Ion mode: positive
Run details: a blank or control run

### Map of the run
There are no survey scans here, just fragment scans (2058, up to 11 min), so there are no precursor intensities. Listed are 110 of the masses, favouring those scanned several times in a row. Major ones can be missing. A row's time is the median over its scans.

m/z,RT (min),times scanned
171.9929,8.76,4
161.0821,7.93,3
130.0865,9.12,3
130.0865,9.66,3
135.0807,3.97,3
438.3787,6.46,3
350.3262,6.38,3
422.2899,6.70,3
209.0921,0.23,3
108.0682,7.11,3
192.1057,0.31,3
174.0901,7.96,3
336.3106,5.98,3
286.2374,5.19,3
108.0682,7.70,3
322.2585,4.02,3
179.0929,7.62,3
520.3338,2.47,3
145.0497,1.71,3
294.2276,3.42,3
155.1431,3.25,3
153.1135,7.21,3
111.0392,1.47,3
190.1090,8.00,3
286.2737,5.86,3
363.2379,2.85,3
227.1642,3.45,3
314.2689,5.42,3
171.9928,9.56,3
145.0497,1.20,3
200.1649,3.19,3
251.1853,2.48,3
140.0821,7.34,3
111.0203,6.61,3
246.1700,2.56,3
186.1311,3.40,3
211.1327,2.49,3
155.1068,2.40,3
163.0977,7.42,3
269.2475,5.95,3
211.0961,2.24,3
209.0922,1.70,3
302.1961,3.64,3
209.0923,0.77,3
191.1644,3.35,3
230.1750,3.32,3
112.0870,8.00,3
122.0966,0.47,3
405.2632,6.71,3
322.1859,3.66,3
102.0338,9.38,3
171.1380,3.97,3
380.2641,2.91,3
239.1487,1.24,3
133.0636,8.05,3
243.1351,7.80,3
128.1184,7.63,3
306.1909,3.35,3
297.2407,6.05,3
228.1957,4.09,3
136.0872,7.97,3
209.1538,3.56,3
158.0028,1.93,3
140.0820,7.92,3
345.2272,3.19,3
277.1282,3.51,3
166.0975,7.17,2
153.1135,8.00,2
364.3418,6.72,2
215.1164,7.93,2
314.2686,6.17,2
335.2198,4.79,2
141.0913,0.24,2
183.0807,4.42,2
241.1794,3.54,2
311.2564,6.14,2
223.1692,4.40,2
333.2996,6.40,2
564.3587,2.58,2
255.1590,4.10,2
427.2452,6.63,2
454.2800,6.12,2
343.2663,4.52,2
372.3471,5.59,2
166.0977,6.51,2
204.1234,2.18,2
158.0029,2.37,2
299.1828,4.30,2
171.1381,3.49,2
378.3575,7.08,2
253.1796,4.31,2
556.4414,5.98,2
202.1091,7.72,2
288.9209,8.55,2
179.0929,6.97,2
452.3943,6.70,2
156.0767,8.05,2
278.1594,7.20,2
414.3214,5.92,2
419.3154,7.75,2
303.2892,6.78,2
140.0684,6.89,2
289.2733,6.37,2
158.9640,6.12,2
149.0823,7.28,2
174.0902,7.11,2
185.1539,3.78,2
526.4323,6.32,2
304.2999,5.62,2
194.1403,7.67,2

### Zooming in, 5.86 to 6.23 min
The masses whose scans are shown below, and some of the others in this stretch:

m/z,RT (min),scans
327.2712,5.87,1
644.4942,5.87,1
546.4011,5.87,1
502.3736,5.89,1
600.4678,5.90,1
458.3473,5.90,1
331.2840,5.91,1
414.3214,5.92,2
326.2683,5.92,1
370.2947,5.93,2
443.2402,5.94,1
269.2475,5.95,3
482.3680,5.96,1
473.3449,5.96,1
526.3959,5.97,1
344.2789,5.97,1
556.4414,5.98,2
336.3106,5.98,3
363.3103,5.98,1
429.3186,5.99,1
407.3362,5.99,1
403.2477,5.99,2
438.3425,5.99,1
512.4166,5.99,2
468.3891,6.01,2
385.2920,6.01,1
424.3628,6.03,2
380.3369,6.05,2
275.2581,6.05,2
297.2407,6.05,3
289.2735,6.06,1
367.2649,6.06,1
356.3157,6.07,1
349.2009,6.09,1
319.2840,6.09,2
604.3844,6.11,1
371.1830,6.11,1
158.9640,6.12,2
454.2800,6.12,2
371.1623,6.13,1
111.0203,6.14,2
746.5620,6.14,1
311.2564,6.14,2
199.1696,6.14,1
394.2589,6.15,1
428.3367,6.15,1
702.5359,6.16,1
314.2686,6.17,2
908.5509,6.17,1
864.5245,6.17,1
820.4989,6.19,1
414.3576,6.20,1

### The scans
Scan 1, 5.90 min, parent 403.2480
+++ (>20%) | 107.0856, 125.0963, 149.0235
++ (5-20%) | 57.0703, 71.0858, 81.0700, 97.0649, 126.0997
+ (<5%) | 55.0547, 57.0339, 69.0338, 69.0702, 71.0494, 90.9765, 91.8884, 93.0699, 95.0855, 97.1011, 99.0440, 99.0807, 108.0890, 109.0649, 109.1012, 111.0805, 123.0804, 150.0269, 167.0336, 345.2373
Likely formula C24H34O5 ([M+H]+, ion C24H35O5+). Estimated probability 0.84. Likely class: Benzene and substituted derivatives.
Peak assignments: 149.0235 C8H5O3+ | 125.0963 C8H13O+ | 107.0856 C8H11+ | 97.0649 C6H9O+ | 81.0700 C6H9+ | 71.0858 C5H11+ | 57.0703 C4H9+ | 57.0339 C3H5O+

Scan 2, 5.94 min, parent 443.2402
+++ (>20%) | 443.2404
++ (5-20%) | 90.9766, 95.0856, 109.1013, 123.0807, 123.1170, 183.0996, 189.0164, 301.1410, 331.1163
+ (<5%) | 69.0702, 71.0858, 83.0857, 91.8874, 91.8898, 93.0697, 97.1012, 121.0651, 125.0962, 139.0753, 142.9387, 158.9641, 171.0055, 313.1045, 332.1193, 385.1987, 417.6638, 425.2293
Likely formula C24H36O6 ([M+Na]+, ion C24H36NaO6+). Estimated probability 0.92. Likely class: Benzene and substituted derivatives.
Peak assignments: 443.2404 precursor | 425.2293 C24H34NaO5+ (H2O lost) | 385.1987 C21H30NaO5+ (C3H6O lost) | 331.1163 C16H20NaO6+ (C8H16 lost) | 313.1045 C16H18NaO5+ (C8H18O lost) | 301.1410 C16H22NaO4+ (C8H14O2 lost) | 189.0164 C8H6NaO4+ | 183.0996 C8H16NaO3+ | 139.0753 C8H11O2+ | 125.0962 C8H13O+ | 123.1170 C9H15+ | 121.0651 C8H9O+ | 109.1013 C8H13+ | 97.1012 C7H13+ | 95.0856 C7H11+ | 93.0697 C7H9+ | 83.0857 C6H11+ | 71.0858 C5H11+ | 69.0702 C5H9+

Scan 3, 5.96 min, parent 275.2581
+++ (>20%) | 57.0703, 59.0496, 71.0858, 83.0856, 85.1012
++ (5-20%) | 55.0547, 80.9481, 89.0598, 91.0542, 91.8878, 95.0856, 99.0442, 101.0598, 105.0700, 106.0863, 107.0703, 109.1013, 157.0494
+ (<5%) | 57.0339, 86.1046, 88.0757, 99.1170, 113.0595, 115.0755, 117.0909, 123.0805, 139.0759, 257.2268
Likely formula C16H34O3 ([M+H]+, ion C16H35O3+). Estimated probability 0.94.
Peak assignments: 117.0909 C6H13O2+ (C10H22O lost) | 115.0755 C6H11O2+ | 109.1013 C8H13+ | 107.0703 C4H11O3+ (C12H24 lost) | 101.0598 C5H9O2+ | 99.1170 C7H15+ (C9H20O3 lost) | 95.0856 C7H11+ | 85.1012 C6H13+ (C10H22O3 lost) | 83.0856 C6H11+ | 71.0858 C5H11+ | 59.0496 C3H7O+ | 57.0703 C4H9+ | 57.0339 C3H5O+ | 55.0547 C4H7+

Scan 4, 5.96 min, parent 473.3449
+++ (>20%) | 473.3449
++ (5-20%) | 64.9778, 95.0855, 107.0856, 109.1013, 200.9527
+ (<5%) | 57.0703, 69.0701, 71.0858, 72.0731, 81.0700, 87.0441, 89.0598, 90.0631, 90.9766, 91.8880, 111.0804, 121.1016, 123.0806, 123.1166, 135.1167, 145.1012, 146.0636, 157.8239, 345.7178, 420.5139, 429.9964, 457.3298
Best ion formula, uncertain: C24H50NaO7+. Another ion of the same compound would help confirm this.

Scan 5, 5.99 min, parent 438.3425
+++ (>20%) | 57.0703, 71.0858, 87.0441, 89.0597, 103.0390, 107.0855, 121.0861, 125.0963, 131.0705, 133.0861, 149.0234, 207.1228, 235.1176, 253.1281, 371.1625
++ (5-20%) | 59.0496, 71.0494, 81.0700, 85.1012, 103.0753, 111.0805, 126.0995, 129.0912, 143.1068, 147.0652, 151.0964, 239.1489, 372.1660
Best ion formula, uncertain: C22H48NO7+. Estimated probability 0.65.
Peak assignments: 253.1281 C10H21O7+ (C12H27N lost) | 239.1489 C10H23O6+ (C12H25NO lost) | 235.1176 C10H19O6+ | 207.1228 C9H19O5+ | 151.0964 C6H15O4+ | 147.0652 C6H11O4+ | 143.1068 C8H15O2+ | 133.0861 C6H13O3+ | 131.0705 C6H11O3+ | 129.0912 C7H13O2+ | 125.0963 C8H13O+ | 121.0861 C5H13O3+ | 111.0805 C7H11O+ | 107.0855 C8H11+ | 103.0753 C5H11O2+ | 103.0390 C4H7O3+ | 89.0597 C4H9O2+ | 87.0441 C4H7O2+ | 85.1012 C6H13+ | 81.0700 C6H9+ | 71.0858 C5H11+ | 71.0494 C4H7O+ | 59.0496 C3H7O+ | 57.0703 C4H9+
Ranked candidates for C22H44O7 [M+NH4]+: 17% 3,6,9,12,15-Pentaoxaheptacosanoicacid, CCCCCCCCCCCCOCCOCCOCCOCCOCC(=O)O | 7% CCCCCCCCCCCCOC(=O)COCCOCCOCCOCCO (in silico) | 76% none of these

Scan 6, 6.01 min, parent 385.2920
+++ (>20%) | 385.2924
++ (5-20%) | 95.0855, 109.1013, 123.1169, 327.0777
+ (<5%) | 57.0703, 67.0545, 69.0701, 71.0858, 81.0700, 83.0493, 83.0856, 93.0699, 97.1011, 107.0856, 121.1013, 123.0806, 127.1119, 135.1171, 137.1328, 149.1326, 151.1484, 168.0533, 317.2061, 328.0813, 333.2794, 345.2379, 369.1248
Best ion formula, uncertain: C20H42NaO5+. Another ion of the same compound would help confirm this. Estimated probability 0.53.
Peak assignments: 385.2924 precursor | 151.1484 C11H19+ | 149.1326 C11H17+ | 137.1328 C10H17+ | 135.1171 C10H15+ | 127.1119 C8H15O+ | 123.1169 C9H15+ | 121.1013 C9H13+ | 109.1013 C8H13+ | 107.0856 C8H11+ | 97.1011 C7H13+ | 95.0855 C7H11+ | 93.0699 C7H9+ | 83.0856 C6H11+ | 83.0493 C5H7O+ | 81.0700 C6H9+ | 71.0858 C5H11+ | 69.0701 C5H9+ | 67.0545 C5H7+ | 57.0703 C4H9+

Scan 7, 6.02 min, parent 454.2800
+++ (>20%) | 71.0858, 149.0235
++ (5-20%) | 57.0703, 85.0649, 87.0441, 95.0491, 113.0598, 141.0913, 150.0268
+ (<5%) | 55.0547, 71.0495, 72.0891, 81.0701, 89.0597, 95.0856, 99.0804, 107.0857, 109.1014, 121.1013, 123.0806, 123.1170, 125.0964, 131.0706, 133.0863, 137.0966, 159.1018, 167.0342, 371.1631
Candidate ion formulas, none certain: C24H40NO7+, score 0.82. If C24H40NO7+: fragment formulas: 149.0235 C8H5O3+, 141.0913 C8H13O2+, 113.0598 C6H9O2+, 95.0491 C6H7O+, 87.0441 C4H7O2+, 85.0649 C5H9O+, 71.0858 C5H11+, 57.0703 C4H9+. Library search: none.

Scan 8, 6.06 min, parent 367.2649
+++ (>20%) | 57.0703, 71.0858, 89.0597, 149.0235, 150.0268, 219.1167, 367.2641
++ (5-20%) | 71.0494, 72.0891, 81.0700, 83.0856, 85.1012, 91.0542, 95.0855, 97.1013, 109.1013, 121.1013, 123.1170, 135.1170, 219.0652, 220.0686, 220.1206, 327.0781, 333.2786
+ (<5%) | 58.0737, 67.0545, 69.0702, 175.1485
Precursor loses H2S to 333.2786. Small ions: 135.1170 C10H15+, 123.1170 C9H15+, 121.1013 C9H13+, 109.1013 C8H13+, 97.1013 C7H13+, 95.0855 C7H11+, 91.0542 C7H7+, 89.0597 C4H9O2+, 85.1012 C6H13+, 83.0856 C6H11+, 81.0700 C6H9+, 71.0858 C5H11+, 71.0494 C4H7O+, 57.0703 C4H9+. No formula scored well. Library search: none.

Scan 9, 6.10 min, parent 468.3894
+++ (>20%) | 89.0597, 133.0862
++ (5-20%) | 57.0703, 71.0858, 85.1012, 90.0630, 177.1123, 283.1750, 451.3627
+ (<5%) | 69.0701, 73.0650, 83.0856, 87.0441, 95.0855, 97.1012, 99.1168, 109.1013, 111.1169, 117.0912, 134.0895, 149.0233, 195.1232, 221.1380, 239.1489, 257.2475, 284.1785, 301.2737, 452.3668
[M+NH4]+ of C24H50O7; a weak lead is Hexaethylene glycol monododecyl ether, CCCCCCCCCCCCOCCOCCOCCOCCOCCOCCO or something close to it. Estimated probability 0.57. Likely class: Organooxygen compounds.
Peak assignments: 451.3627 C24H51O7+ (NH3 lost) | 283.1750 C12H27O7+ (C12H27N lost) | 85.1012 C6H13+ | 71.0858 C5H11+ | 57.0703 C4H9+

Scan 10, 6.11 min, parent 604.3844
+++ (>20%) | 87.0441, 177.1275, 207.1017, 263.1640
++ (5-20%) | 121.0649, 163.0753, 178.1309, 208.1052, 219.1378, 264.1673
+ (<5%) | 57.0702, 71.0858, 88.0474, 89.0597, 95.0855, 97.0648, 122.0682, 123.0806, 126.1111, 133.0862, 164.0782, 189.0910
Likely Cc1cc(CCC(=O)OCCOCCOCCOC(=O)CCc2cc(C)c(O)c(C(C)(C)C)c2)cc(C(C)(C)C)c1O (C34H50O8, [M+NH4]+). Estimated probability 0.85. Likely class: Benzene and substituted derivatives.
Peak assignments: 263.1640 C16H23O3+ | 219.1378 C14H19O2+ | 207.1017 C12H15O3+ | 177.1275 C12H17O+ | 163.0753 C10H11O2+ | 121.0649 C8H9O+ | 87.0441 C4H7O2+
Ranked candidates for C34H50O8 [M+NH4]+: 85% Cc1cc(CCC(=O)OCCOCCOCCOC(=O)CCc2cc(C)c(O)c(C(C)(C)C)c2)cc(C(C)(C)C)c1O | 15% none of these

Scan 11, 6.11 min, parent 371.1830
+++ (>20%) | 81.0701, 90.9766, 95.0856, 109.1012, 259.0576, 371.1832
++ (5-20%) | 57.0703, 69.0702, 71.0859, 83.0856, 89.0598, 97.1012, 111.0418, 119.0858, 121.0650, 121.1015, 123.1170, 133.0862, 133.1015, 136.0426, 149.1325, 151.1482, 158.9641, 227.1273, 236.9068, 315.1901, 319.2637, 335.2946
Best ion formula, uncertain: C20H28NaO5+. Estimated probability 0.57.
Peak assignments: 371.1832 precursor | 259.0576 C12H12NaO5+ (C8H16 lost) | 227.1273 C12H19O4+ (C8H9NaO lost) | 151.1482 C11H19+ | 149.1325 C11H17+ | 133.1015 C10H13+ | 123.1170 C9H15+ | 121.1015 C9H13+ | 121.0650 C8H9O+ | 119.0858 C9H11+ | 111.0418 C4H8NaO2+ | 109.1012 C8H13+ | 97.1012 C7H13+ | 95.0856 C7H11+ | 83.0856 C6H11+ | 81.0701 C6H9+ | 71.0859 C5H11+ | 69.0702 C5H9+ | 57.0703 C4H9+

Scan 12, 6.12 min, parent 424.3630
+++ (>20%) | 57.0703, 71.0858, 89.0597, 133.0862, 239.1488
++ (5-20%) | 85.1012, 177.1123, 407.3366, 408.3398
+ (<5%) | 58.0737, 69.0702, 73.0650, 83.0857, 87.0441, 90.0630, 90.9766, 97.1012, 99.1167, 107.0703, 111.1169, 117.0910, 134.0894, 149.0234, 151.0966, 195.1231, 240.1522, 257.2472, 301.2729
[M+NH4]+ of C22H46O6; a weak lead is Laureth-5, CCCCCCCCCCCCOCCOCCOCCOCCOCCO or something close to it. Estimated probability 0.69. Likely class: Organooxygen compounds.
Peak assignments: 407.3366 C22H47O6+ (NH3 lost) | 239.1488 C10H23O6+ (C12H27N lost) | 151.0966 C6H15O4+ | 85.1012 C6H13+ | 71.0858 C5H11+ | 57.0703 C4H9+

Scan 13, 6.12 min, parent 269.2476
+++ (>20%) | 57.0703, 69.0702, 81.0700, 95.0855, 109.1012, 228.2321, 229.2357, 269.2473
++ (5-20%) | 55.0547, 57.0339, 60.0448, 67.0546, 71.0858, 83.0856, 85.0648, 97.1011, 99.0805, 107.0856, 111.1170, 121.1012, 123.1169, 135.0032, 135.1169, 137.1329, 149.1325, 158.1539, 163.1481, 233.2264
Ion formula C17H33O2+; adduct and structure open. Estimated probability 0.99.
Peak assignments: 269.2473 precursor | 233.2264 C17H29+ (2 H2O lost) | 137.1329 C10H17+ (C7H16O2 lost) | 135.1169 C10H15+ | 123.1169 C9H15+ (C8H18O2 lost) | 121.1012 C9H13+ | 111.1170 C8H15+ (C9H18O2 lost) | 109.1012 C8H13+ (C9H20O2 lost) | 107.0856 C8H11+ | 99.0805 C6H11O+ (C11H22O lost) | 97.1011 C7H13+ (C10H20O2 lost) | 95.0855 C7H11+ (C10H22O2 lost) | 85.0648 C5H9O+ (C12H24O lost) | 83.0856 C6H11+ (C11H22O2 lost) | 81.0700 C6H9+ (C11H24O2 lost) | 71.0858 C5H11+ (C12H22O2 lost) | 69.0702 C5H9+ | 67.0546 C5H7+ | 57.0703 C4H9+ | 57.0339 C3H5O+ | 55.0547 C4H7+

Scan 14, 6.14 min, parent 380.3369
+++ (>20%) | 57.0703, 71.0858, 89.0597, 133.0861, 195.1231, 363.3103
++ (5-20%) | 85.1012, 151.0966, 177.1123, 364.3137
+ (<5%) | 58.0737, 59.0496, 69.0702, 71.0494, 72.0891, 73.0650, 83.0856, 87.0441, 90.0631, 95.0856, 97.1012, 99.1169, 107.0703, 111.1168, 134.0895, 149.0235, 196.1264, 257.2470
[M+NH4]+ of C20H42O5; probably 3,6,9,12-Tetraoxatetracosan-1-ol, CCCCCCCCCCCCOCCOCCOCCOCCO or a near isomer. Estimated probability 0.79. Likely class: Organooxygen compounds.
Peak assignments: 363.3103 C20H43O5+ (NH3 lost) | 195.1231 C8H19O5+ (C12H27N lost) | 151.0966 C6H15O4+ | 107.0703 C4H11O3+ | 85.1012 C6H13+ | 71.0858 C5H11+ | 57.0703 C4H9+

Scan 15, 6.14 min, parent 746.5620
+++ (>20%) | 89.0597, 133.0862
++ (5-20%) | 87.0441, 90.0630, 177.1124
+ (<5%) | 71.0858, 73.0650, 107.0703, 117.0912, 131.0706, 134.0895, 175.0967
Likely formula C37H76O13 ([M+NH4]+, ion C37H80NO13+). Estimated probability 0.89. Likely class: Organooxygen compounds.
Peak assignments: 177.1124 C8H17O4+ | 133.0862 C6H13O3+ | 89.0597 C4H9O2+ | 87.0441 C4H7O2+
Ranked candidates for C37H76O13 [M+NH4]+: 46% CCCCCCCCCCCCCOCCOCCOCCOCCOCCOCCOCCOCCOCCOCCOCCOCCO | 4% CC(C)CCCCCCCCCCOCCOCCOCCOCCOCCOCCOCCOCCOCCOCCOCCOCCO | 50% none of these

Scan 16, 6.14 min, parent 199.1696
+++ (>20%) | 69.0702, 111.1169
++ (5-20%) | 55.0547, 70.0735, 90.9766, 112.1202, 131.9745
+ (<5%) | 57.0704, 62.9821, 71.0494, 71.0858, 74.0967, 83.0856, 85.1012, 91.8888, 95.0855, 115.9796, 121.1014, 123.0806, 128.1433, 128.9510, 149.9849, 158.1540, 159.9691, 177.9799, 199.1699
Likely formula C12H22O2 ([M+H]+, ion C12H23O2+). Estimated probability 0.87.
Peak assignments: 199.1699 precursor | 111.1169 C8H15+ (C4H8O2 lost) | 83.0856 C6H11+ (C6H12O2 lost) | 71.0494 C4H7O+ (C8H16O lost) | 69.0702 C5H9+ (C7H14O2 lost) | 55.0547 C4H7+ (C8H16O2 lost)

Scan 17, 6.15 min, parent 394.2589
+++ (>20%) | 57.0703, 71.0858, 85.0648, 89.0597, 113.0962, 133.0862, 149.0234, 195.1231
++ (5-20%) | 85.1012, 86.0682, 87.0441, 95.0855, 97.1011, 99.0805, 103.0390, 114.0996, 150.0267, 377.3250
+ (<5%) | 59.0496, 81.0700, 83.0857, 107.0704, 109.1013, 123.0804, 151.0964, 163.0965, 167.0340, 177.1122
Likely formula C22H32O5 ([M+NH4]+, ion C22H36NO5+). Estimated probability 0.82.
Peak assignments: 195.1231 C8H19O5+ (C14H17N lost) | 163.0965 C7H15O4+ | 149.0234 C8H5O3+ | 113.0962 C7H13O+ | 109.1013 C8H13+ | 107.0704 C4H11O3+ | 103.0390 C4H7O3+ | 99.0805 C6H11O+ | 97.1011 C7H13+ | 95.0855 C7H11+ | 87.0441 C4H7O2+ | 85.1012 C6H13+ | 85.0648 C5H9O+ | 71.0858 C5H11+ | 59.0496 C3H7O+ | 57.0703 C4H9+

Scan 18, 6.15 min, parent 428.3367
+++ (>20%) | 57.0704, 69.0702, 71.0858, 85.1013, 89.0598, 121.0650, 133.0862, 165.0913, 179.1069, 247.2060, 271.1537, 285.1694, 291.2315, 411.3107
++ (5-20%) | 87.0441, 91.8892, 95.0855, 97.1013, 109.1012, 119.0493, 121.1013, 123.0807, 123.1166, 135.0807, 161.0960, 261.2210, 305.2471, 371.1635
Ion formula C24H46NO5+; adduct and structure open. Estimated probability 0.91. Likely class: Phenol ethers.
Peak assignments: 411.3107 C24H43O5+ (NH3 lost) | 285.1694 C15H25O5+ (C9H21N lost) | 271.1537 C14H23O5+ (C10H23N lost) | 179.1069 C11H15O2+ | 165.0913 C10H13O2+ | 161.0960 C11H13O+ | 135.0807 C9H11O+ | 123.1166 C9H15+ | 121.1013 C9H13+ | 121.0650 C8H9O+ | 119.0493 C8H7O+ | 109.1012 C8H13+ | 97.1013 C7H13+ | 95.0855 C7H11+ | 87.0441 C4H7O2+ | 85.1013 C6H13+ | 71.0858 C5H11+ | 69.0702 C5H9+ | 57.0704 C4H9+

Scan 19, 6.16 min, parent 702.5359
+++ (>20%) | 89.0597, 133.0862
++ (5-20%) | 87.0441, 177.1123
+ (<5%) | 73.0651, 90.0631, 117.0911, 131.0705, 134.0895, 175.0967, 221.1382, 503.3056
Best ion formula, uncertain: C35H76NO12+. Estimated probability 0.58.
Peak assignments: 177.1123 C8H17O4+ | 133.0862 C6H13O3+ | 89.0597 C4H9O2+ | 87.0441 C4H7O2+
Ranked candidates for C35H72O12 [M+NH4]+: 41% CCCCCCCCCCCCCOCCOCCOCCOCCOCCOCCOCCOCCOCCOCCOCCO | 59% none of these

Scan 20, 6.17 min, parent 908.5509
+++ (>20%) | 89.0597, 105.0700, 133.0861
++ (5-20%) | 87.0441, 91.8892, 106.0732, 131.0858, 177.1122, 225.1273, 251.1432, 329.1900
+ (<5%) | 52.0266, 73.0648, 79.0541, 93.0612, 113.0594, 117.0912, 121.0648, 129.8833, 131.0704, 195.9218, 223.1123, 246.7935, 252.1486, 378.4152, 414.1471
Small ions: 133.0861 C6H13O3+, 131.0858 C10H11+, 105.0700 C8H9+, 89.0597 C4H9O2+, 87.0441 C4H7O2+. No formula scored well. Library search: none.

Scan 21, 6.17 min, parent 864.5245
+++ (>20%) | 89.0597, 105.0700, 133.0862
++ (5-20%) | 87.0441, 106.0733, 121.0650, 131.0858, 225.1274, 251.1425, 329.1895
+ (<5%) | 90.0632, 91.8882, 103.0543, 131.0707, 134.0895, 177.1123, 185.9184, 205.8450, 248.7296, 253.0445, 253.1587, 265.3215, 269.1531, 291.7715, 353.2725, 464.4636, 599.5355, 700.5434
Small ions: 133.0862 C6H13O3+, 131.0858 C10H11+, 121.0650 C8H9O+, 105.0700 C8H9+, 89.0597 C4H9O2+, 87.0441 C4H7O2+. No formula scored well. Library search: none.

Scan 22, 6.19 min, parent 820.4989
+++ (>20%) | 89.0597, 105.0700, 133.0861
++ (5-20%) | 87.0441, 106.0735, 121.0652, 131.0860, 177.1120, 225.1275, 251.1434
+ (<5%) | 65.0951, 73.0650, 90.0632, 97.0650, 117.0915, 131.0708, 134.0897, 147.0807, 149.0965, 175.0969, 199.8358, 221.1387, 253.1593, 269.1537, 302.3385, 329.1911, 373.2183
Small ions: 133.0861 C6H13O3+, 131.0860 C10H11+, 121.0652 C8H9O+, 105.0700 C8H9+, 89.0597 C4H9O2+, 87.0441 C4H7O2+. No formula scored well. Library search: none.

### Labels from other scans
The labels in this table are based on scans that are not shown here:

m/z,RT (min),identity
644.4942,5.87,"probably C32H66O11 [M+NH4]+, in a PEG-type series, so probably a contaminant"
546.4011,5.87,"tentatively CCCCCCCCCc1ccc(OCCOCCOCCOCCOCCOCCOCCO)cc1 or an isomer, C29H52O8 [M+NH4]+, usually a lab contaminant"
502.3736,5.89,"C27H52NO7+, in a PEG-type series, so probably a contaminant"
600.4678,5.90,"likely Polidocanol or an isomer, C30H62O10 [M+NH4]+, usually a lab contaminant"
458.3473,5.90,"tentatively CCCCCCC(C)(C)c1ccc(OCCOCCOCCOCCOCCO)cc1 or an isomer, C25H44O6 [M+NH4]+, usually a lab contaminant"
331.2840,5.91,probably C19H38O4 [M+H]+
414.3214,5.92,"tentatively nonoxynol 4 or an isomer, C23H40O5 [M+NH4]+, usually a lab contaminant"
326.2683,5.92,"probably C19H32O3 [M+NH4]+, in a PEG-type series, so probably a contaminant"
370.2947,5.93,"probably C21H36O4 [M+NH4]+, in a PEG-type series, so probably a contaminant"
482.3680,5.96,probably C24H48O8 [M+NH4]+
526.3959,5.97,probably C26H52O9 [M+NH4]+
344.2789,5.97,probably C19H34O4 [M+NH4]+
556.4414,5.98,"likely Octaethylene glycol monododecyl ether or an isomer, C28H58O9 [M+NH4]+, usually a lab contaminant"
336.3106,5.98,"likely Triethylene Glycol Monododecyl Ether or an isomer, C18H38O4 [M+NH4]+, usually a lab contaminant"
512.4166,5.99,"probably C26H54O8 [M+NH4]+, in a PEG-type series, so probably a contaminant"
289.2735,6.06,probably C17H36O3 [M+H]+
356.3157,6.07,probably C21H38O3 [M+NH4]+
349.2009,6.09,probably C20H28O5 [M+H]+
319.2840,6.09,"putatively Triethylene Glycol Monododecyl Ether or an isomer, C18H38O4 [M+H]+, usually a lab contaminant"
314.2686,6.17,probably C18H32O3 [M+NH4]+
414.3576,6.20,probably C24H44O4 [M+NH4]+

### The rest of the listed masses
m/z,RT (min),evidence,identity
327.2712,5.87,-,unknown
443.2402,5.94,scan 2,probably C24H36O6 [M+Na]+
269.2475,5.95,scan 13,C17H33O2+
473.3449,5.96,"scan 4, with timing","probably [M+Na]+ of the molecule that gives 468.3891 (tentatively Hexaethylene glycol monododecyl ether or an isomer), usually a lab contaminant"
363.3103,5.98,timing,"probably [M+H]+ of the molecule that gives 380.3369 (likely 3,6,9,12-Tetraoxatetracosan-1-ol or an isomer), usually a lab contaminant"
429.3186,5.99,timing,"probably [M+Na]+ of the molecule that gives 424.3628 (tentatively Laureth-5 or an isomer), usually a lab contaminant"
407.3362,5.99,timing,"probably [M+H]+ of the molecule that gives 424.3628 (tentatively Laureth-5 or an isomer), usually a lab contaminant"
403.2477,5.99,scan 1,probably C24H34O5 [M+H]+
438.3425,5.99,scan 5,tentatively C22H48NO7+
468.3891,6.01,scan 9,"tentatively Hexaethylene glycol monododecyl ether or an isomer, C24H50O7 [M+NH4]+, usually a lab contaminant"
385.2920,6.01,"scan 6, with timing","probably [M+Na]+ of the molecule that gives 380.3369 (likely 3,6,9,12-Tetraoxatetracosan-1-ol or an isomer), usually a lab contaminant"
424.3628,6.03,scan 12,"tentatively Laureth-5 or an isomer, C22H46O6 [M+NH4]+, usually a lab contaminant"
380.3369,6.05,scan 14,"likely 3,6,9,12-Tetraoxatetracosan-1-ol or an isomer, C20H42O5 [M+NH4]+, usually a lab contaminant"
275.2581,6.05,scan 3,probably C16H34O3 [M+H]+
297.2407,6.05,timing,probably [M+Na]+ of the molecule that gives 275.2581 (C16H34O3)
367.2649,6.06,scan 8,unknown
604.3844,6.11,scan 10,"likely Cc1cc(CCC(=O)OCCOCCOCCOC(=O)CCc2cc(C)c(O)c(C(C)(C)C)c2)cc(C(C)(C)C)c1O, C34H50O8 [M+NH4]+, usually a lab contaminant"
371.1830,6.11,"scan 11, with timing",probably [M+Na]+ of the molecule that gives 349.2009 (C20H28O5)
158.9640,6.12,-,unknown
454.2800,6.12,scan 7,unknown
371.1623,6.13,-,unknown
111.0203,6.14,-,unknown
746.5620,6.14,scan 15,probably C37H76O13 [M+NH4]+
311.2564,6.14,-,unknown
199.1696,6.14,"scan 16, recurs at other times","probably C12H22O2 [M+H]+ (perhaps background, or a peak's tail)"
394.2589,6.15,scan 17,probably C22H32O5 [M+NH4]+
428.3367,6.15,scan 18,C24H46NO5+
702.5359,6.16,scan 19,tentatively C35H76NO12+
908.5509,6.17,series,"likely a PEG-type polymer or detergent, one of a series 44.026 Da apart in neutral mass"
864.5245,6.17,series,"likely a PEG-type polymer or detergent, one of a series 44.026 Da apart in neutral mass"
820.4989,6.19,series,"likely a PEG-type polymer or detergent, one of a series 44.026 Da apart in neutral mass"

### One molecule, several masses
- At 6.01 min, 2 masses probably come from one molecule, tentatively Hexaethylene glycol monododecyl ether or an isomer (C24H50O7), usually a lab contaminant: 468.3891 [M+NH4]+ and 473.3449 [M+Na]+.
- At 6.03 min, 3 masses probably come from one molecule, tentatively Laureth-5 or an isomer (C22H46O6), usually a lab contaminant: 424.3628 [M+NH4]+, 407.3362 [M+H]+ and 429.3186 [M+Na]+.
- At 6.05 min, 3 masses probably come from one molecule, likely 3,6,9,12-Tetraoxatetracosan-1-ol or an isomer (C20H42O5), usually a lab contaminant: 380.3369 [M+NH4]+, 363.3103 [M+H]+ and 385.2920 [M+Na]+.
- At 6.05 min, 2 masses probably come from one molecule, C16H34O3: 275.2581 [M+H]+ and 297.2407 [M+Na]+.
- At 6.09 min, 2 masses probably come from one molecule, C20H28O5: 349.2009 [M+H]+ and 371.1830 [M+Na]+.